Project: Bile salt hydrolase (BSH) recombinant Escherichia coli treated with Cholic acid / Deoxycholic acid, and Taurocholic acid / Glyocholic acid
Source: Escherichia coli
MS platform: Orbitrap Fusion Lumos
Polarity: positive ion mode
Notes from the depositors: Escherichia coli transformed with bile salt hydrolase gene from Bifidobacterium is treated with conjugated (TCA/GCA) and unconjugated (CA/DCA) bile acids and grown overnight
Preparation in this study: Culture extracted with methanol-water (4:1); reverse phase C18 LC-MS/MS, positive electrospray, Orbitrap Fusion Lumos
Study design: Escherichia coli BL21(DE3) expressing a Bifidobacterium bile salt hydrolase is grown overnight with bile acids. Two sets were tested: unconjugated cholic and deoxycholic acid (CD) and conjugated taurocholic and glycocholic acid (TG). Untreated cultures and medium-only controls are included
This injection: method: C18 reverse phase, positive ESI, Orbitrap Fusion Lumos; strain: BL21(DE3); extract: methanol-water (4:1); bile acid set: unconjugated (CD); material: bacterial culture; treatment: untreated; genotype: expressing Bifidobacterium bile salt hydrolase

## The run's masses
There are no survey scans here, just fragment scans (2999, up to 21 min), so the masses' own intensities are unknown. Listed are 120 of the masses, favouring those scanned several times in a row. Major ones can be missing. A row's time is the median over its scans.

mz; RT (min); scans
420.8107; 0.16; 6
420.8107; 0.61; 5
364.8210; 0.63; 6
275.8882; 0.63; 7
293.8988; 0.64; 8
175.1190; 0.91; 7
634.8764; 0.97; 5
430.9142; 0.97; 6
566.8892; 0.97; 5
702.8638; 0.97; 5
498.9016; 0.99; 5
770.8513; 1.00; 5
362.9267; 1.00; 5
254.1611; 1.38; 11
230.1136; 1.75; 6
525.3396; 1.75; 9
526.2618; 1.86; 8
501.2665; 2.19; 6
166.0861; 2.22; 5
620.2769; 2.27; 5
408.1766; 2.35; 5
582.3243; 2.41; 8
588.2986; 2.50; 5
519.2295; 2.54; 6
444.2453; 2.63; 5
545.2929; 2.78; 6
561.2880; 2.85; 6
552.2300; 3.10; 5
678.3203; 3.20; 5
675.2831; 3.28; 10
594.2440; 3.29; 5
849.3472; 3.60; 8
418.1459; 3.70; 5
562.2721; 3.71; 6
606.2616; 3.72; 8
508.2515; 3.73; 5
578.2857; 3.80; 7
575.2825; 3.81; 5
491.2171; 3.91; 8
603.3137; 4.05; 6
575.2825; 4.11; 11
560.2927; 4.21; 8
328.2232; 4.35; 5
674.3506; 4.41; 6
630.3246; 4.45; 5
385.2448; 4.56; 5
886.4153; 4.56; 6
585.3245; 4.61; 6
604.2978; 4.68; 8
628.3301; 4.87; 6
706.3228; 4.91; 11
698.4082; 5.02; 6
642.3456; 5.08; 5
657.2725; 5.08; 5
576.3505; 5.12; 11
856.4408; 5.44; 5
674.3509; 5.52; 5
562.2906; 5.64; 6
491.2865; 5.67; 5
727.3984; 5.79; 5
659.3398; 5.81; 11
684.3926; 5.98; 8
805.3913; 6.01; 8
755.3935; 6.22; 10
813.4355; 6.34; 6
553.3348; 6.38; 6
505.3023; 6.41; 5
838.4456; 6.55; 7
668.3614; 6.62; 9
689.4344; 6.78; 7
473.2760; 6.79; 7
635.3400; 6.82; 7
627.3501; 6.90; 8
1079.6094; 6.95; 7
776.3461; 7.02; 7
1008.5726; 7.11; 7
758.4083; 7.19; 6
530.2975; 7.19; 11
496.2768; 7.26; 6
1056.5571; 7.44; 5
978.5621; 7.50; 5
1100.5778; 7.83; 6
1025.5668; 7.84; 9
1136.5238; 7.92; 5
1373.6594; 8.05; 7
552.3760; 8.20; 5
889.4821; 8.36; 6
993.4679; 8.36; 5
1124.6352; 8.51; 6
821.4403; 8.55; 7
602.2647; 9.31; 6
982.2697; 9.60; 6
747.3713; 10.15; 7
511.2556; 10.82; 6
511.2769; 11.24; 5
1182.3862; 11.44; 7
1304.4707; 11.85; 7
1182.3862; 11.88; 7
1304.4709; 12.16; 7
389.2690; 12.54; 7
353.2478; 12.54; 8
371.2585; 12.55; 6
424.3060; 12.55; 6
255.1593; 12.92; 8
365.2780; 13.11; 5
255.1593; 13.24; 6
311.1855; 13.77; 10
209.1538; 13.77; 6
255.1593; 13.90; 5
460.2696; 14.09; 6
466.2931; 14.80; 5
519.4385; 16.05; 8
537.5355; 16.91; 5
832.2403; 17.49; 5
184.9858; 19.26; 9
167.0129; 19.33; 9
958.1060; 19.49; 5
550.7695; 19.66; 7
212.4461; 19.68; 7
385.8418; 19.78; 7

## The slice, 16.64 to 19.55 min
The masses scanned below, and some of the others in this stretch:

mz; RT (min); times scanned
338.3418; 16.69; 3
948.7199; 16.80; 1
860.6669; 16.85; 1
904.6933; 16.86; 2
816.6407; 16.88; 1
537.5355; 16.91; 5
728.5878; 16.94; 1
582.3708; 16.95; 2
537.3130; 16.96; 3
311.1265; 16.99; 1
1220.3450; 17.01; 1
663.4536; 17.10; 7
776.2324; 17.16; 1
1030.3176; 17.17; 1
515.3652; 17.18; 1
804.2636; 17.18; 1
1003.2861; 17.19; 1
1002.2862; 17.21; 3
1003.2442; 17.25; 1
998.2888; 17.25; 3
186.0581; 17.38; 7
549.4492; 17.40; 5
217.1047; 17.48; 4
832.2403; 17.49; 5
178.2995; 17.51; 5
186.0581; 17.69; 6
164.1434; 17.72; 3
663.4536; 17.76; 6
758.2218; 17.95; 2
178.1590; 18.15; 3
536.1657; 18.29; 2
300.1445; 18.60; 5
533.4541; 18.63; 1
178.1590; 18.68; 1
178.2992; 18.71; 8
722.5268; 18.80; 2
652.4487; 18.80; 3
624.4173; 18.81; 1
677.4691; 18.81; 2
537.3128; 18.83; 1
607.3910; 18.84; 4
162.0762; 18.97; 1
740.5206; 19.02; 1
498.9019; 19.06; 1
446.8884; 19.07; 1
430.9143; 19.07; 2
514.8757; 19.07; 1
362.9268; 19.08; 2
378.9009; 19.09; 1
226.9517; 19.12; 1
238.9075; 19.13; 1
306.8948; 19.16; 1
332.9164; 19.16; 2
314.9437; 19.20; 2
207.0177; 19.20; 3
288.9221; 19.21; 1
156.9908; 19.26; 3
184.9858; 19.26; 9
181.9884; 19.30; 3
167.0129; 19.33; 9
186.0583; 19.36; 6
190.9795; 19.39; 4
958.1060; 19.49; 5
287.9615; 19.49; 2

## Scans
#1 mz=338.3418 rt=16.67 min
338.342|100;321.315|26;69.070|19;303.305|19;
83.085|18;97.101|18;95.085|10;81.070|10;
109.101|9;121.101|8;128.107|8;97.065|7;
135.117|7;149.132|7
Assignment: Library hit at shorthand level: FA 22:1 amide | C22H43NO | [M+H]+. The chain is known only by its carbons and double bonds. Class: fatty acid amide.
Peak formulas, by exact mass: 69.070 = C5H9+; 81.070 = C6H9+; 83.085 = C6H11+; 95.085 = C7H11+; 97.065 = C6H9O+; 97.101 = C7H13+; 109.101 = C8H13+; 121.101 = C9H13+; 128.107 = C7H14NO+; 135.117 = C10H15+; 149.132 = C11H17+; 303.305 = C22H39+ (loss of H2O + NH3); 321.315 = C22H41O+ (loss of NH3); 338.342 = precursor

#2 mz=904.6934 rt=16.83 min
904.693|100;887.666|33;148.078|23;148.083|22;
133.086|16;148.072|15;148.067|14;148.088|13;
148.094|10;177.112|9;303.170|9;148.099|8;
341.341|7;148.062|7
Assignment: Best ion formula, uncertain: C46H98NO15+. This spectrum alone may not be enough to confirm it.

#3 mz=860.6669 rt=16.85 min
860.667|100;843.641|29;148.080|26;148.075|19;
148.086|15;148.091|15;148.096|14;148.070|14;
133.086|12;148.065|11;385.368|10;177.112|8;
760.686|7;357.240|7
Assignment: Losses from the precursor: NH3 to 843.641. Small ions: 133.086 C6H13O3+. Commonly read as 133.086 (polyethylene glycol unit), though other structures fit.

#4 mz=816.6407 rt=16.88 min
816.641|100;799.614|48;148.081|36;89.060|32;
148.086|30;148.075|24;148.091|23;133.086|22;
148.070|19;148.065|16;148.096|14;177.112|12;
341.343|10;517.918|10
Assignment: Best ion formula, uncertain: C42H90NO13+.

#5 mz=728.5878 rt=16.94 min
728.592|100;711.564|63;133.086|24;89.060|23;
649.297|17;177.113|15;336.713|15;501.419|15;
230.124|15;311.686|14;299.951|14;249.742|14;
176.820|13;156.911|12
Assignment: Small ions: 133.086 C6H13O3+, 89.060 C4H9O2+. Commonly read as 133.086 (polyethylene glycol unit), 89.060 (polyethylene glycol unit), though other structures fit.

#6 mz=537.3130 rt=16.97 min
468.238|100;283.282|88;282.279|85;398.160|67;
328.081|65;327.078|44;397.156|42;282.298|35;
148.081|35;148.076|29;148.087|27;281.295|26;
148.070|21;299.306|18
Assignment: Best ion formula, uncertain: C33H46O4P+. This scan alone may not settle the call. Much of the strong signal is not assigned to this ion.

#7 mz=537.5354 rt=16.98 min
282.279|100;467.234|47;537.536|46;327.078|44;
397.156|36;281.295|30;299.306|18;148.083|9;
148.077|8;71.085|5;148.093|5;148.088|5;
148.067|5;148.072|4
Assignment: Likely formula C34H68N2O2 ([M+H]+, ion C34H69N2O2+). Likely class: Fatty Acyls.
Peak formulas, by exact mass: 71.085 = C5H11+; 281.295 = C18H37N2+; 282.279 = C18H36NO+; 299.306 = C18H39N2O+; 537.536 = precursor
Chance of each structure for C34H68N2O2 [M+H]+: N-[2-(hexadecanoylamino)ethyl]hexadecanamide, CCCCCCCCCCCCCCCC(=O)NCCNC(=O)CCCCCCCCCCCCCCC 33%; 2-hexyl-N-[2-(2-hexyldecanoylamino)ethyl]decanamide, CCCCCCCCC(CCCCCC)C(=O)NCCNC(=O)C(CCCCCC)CCCCCCCC 7%; other 60%

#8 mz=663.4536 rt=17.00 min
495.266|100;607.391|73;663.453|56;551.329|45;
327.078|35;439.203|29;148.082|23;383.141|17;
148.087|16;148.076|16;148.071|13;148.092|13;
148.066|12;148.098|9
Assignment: Likely formula C42H63O4P ([M+H]+, ion C42H64O4P+). This scan alone may not settle the call.
Peak formulas, by exact mass: 327.078 = C18H16O4P+; 383.141 = C22H24O4P+; 439.203 = C26H32O4P+; 495.266 = C30H40O4P+; 551.329 = C34H48O4P+; 607.391 = C38H56O4P+ (loss of C4H8); 663.453 = precursor

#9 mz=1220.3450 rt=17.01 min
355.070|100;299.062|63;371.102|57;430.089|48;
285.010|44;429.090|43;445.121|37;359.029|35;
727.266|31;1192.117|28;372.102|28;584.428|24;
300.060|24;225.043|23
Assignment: Likely siloxane background ion. This scan alone may not settle the call.

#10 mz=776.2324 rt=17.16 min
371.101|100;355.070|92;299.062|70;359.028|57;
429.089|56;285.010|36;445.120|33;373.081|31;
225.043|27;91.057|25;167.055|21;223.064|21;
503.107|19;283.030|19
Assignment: Likely siloxane background ion.

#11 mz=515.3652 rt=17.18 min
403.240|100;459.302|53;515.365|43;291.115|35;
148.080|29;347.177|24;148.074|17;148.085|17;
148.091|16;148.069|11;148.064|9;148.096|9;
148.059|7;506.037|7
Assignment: [M+H]+ of C32H51O3P; a weak lead is Irgafos 38, CCOP(Oc1c(C)cc(C(C)(C)C)cc1C(C)(C)C)Oc1c(C)cc(C(C)(C)C)cc1C(C)(C)C or something close to it. Likely class: Benzene and substituted derivatives.
Peak formulas, by exact mass: 291.115 = C16H20O3P+; 347.177 = C20H28O3P+; 403.240 = C24H36O3P+; 459.302 = C28H44O3P+ (loss of C4H8); 515.365 = precursor
Chance of each structure for C32H51O3P [M+H]+: Irgafos 38, CCOP(Oc1c(C)cc(C(C)(C)C)cc1C(C)(C)C)Oc1c(C)cc(C(C)(C)C)cc1C(C)(C)C 11%; CCCCOP(Oc1ccc(C(C)(C)C)cc1C(C)(C)C)Oc1ccc(C(C)(C)C)cc1C(C)(C)C (in silico) 3%; other 86%

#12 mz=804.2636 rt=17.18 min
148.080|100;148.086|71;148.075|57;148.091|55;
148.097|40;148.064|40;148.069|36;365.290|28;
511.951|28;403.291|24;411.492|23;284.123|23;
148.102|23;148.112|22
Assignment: Small ions: 148.112 C10H14N+.

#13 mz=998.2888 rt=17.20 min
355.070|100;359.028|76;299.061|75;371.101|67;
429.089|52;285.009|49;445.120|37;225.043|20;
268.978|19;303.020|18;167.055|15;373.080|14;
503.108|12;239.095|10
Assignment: Likely siloxane background ion.

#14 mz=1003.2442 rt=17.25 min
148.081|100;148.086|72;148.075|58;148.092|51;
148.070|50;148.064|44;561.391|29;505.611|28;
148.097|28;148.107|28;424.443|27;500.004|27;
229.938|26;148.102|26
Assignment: No annotation.

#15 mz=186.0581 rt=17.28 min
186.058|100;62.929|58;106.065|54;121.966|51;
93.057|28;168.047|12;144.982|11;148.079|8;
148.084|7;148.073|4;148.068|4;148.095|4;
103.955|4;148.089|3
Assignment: Likely metal adduct ion.

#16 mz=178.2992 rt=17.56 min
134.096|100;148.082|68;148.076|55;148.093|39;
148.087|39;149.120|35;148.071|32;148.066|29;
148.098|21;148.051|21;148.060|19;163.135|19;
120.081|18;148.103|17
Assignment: No confident match or formula.

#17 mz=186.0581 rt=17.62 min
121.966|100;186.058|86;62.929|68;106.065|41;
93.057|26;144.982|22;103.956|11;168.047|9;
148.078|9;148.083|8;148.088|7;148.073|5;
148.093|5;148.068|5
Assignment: Likely metal adduct ion.

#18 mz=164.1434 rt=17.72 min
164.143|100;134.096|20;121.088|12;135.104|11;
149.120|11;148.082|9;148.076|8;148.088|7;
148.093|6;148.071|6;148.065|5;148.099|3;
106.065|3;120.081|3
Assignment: Ion formula C11H18N+; adduct and structure open.
Peak formulas, by exact mass: 106.065 = C7H8N+ (loss of C4H10); 120.081 = C8H10N+ (loss of C3H8); 121.088 = C8H11N+•; 134.096 = C9H12N+ (loss of C2H6); 135.104 = C9H13N+•; 149.120 = C10H15N+•; 164.143 = precursor
Chance of each structure for C11H18N [M]+: (2-ethylphenyl)-trimethylazanium, CCc1ccccc1[N+](C)(C)C 7%; diethyl-methyl-phenylazanium, CC[N+](C)(CC)c1ccccc1 6%; ethyl-dimethyl-(2-methylphenyl)azanium, CC[N+](C)(C)c1ccccc1C 4%; ethyl-dimethyl-(4-methylphenyl)azanium, CC[N+](C)(C)c1ccc(C)cc1 3%; other 80%

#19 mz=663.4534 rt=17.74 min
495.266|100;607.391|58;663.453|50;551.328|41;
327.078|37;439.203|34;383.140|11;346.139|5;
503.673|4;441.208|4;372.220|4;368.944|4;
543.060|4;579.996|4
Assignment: Formula C42H63O4P, ion [M+H]+. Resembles Tris(2,4-di-tert-butylphenyl)phosphate (CC(C)(C)c1ccc(OP(=O)(Oc2ccc(C(C)(C)C)cc2C(C)(C)C)Oc2ccc(C(C)(C)C)cc2C(C)(C)C)c(C(C)(C)C)c1) but not peak for peak; possibly an isomer. Belongs to Organic phosphoric acids and derivatives.
Peak formulas, by exact mass: 383.140 = C22H24O4P+; 439.203 = C26H32O4P+; 495.266 = C30H40O4P+; 551.328 = C34H48O4P+; 607.391 = C38H56O4P+ (loss of C4H8); 663.453 = precursor

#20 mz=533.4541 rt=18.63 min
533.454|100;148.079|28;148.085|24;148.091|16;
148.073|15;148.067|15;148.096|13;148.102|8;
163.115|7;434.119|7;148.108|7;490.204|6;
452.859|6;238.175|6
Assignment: Small ions: 148.108 C5H14N3O2+.

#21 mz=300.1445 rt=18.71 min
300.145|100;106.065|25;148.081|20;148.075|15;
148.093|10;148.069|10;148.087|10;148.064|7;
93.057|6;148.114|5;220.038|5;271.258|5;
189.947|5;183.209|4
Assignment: Small ions: 106.065 C7H8N+.

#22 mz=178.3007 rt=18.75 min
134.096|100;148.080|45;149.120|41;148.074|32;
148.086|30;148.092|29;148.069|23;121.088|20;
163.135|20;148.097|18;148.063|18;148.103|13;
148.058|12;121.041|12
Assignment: No annotation.

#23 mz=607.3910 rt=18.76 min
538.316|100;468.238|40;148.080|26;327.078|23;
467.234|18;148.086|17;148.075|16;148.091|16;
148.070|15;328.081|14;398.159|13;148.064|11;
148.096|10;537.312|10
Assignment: Best ion formula, uncertain: C38H56O4P+. Another ion of the same compound would help confirm this.

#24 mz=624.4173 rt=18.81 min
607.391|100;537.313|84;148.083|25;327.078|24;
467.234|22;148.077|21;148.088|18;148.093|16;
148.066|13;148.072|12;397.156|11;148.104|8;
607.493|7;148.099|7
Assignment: Ion formula C38H59NO4P+; adduct and structure open. Another ion of the same compound would help confirm this.
Peak formulas, by exact mass: 327.078 = C18H16O4P+; 397.156 = C23H26O4P+; 467.234 = C28H36O4P+; 537.313 = C33H46O4P+ (loss of C5H13N); 607.391 = C38H56O4P+ (loss of NH3)

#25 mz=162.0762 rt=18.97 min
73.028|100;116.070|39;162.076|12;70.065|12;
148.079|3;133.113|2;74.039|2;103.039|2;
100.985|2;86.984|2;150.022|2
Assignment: Ion formula C6H12NO4+; adduct and structure open.
Peak formulas, by exact mass: 70.065 = C4H8N+ (loss of C2H4O4); 73.028 = C3H5O2+ (loss of C3H7NO2); 116.070 = C5H10NO2+ (loss of CH2O2); 162.076 = precursor

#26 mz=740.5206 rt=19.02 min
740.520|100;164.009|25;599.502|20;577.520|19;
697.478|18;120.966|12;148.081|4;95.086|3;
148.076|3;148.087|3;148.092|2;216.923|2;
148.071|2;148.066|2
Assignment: Likely formula C39H76NO8P ([M+Na]+, ion C39H76NNaO8P+). Likely class: Glycerophospholipids. This scan alone may not settle the call.
Peak formulas, by exact mass: 95.086 = C7H11+; 164.009 = C2H8NNaO4P+; 577.520 = C37H69O4+; 599.502 = C37H68NaO4+; 697.478 = C37H71NaO8P+ (loss of C2H5N); 740.520 = precursor

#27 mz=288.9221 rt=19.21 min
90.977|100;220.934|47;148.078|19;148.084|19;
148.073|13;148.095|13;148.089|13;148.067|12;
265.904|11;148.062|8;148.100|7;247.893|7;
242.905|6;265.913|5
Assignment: Likely inorganic or metal-containing ion. This scan alone may not settle the call.

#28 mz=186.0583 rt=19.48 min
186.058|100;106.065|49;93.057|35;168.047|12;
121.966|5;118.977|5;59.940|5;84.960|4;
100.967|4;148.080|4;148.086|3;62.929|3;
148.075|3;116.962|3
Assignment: Likely formula C8H11NO2S ([M+H]+, ion C8H12NO2S+). Likely class: Pyridines and derivatives. This scan alone may not settle the call.
Peak formulas, by exact mass: 93.057 = C6H7N+•; 106.065 = C7H8N+ (loss of CH4O2S); 168.047 = C8H10NOS+ (loss of H2O); 186.058 = precursor

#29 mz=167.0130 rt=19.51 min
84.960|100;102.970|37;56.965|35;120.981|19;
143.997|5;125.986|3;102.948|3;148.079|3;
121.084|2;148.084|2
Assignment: Likely calcium adduct ion: CaC5H7N2O2+.

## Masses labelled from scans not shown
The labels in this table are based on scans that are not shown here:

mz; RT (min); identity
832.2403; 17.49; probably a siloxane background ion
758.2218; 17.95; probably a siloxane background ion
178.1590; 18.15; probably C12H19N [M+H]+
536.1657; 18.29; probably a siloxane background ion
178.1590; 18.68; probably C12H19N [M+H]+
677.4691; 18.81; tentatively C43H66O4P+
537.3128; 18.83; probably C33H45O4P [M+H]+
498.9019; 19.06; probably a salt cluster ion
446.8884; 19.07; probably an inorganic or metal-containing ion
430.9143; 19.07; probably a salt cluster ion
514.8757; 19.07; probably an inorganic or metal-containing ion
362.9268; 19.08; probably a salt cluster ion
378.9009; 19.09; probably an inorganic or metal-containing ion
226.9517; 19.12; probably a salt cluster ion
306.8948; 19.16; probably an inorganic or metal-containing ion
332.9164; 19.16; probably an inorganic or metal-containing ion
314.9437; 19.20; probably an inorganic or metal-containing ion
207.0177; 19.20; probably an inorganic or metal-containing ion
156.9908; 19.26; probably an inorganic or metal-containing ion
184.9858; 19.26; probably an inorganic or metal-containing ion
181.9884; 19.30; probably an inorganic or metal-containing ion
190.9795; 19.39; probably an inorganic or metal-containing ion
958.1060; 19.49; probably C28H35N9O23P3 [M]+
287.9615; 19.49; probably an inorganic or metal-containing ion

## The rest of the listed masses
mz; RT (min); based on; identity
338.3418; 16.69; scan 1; putatively FA 22:1 amide, C22H43NO [M+H]+, usually a lab contaminant
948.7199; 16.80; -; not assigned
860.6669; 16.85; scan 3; not assigned
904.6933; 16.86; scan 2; tentatively C46H98NO15+
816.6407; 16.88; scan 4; tentatively C42H90NO13+
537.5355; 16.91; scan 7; probably C34H68N2O2 [M+H]+
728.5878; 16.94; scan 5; not assigned
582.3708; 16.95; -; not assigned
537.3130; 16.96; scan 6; tentatively C33H46O4P+ (the spectrum may be mixed)
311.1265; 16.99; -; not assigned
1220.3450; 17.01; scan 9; probably a siloxane background ion
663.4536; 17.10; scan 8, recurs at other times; probably C42H63O4P [M+H]+ (perhaps background, or a peak's tail)
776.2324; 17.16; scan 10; probably a siloxane background ion
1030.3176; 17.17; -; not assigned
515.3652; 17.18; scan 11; tentatively Irgafos 38 or an isomer, C32H51O3P [M+H]+, usually a lab contaminant
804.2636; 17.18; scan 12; not assigned
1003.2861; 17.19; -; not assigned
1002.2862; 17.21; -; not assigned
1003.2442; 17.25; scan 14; not assigned
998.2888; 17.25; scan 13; probably a siloxane background ion
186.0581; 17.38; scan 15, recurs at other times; probably a metal adduct ion (perhaps background, or a peak's tail)
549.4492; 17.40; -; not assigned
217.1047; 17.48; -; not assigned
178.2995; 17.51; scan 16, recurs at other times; not assigned (perhaps background, or a peak's tail)
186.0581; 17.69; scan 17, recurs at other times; probably a metal adduct ion (perhaps background, or a peak's tail)
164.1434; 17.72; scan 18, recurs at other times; C11H18N+ (perhaps background, or a peak's tail)
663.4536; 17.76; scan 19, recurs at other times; tentatively Tris(2,4-di-tert-butylphenyl)phosphate or an isomer, C42H63O4P [M+H]+, usually a lab contaminant (perhaps background, or a peak's tail)
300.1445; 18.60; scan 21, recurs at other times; not assigned (perhaps background, or a peak's tail)
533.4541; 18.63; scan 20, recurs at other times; not assigned (perhaps background, or a peak's tail)
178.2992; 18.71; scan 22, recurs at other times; not assigned (perhaps background, or a peak's tail)
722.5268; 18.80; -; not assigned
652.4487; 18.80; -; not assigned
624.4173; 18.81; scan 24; probably C38H59NO4P+
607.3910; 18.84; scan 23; tentatively C38H56O4P+
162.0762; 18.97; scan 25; C6H12NO4+
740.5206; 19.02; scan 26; probably C39H76NO8P [M+Na]+
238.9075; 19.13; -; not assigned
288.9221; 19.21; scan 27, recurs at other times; probably an inorganic or metal-containing ion (perhaps background, or a peak's tail)
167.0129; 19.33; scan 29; probably a calcium adduct ion
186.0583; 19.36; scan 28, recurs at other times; probably C8H11NO2S [M+H]+ (perhaps background, or a peak's tail)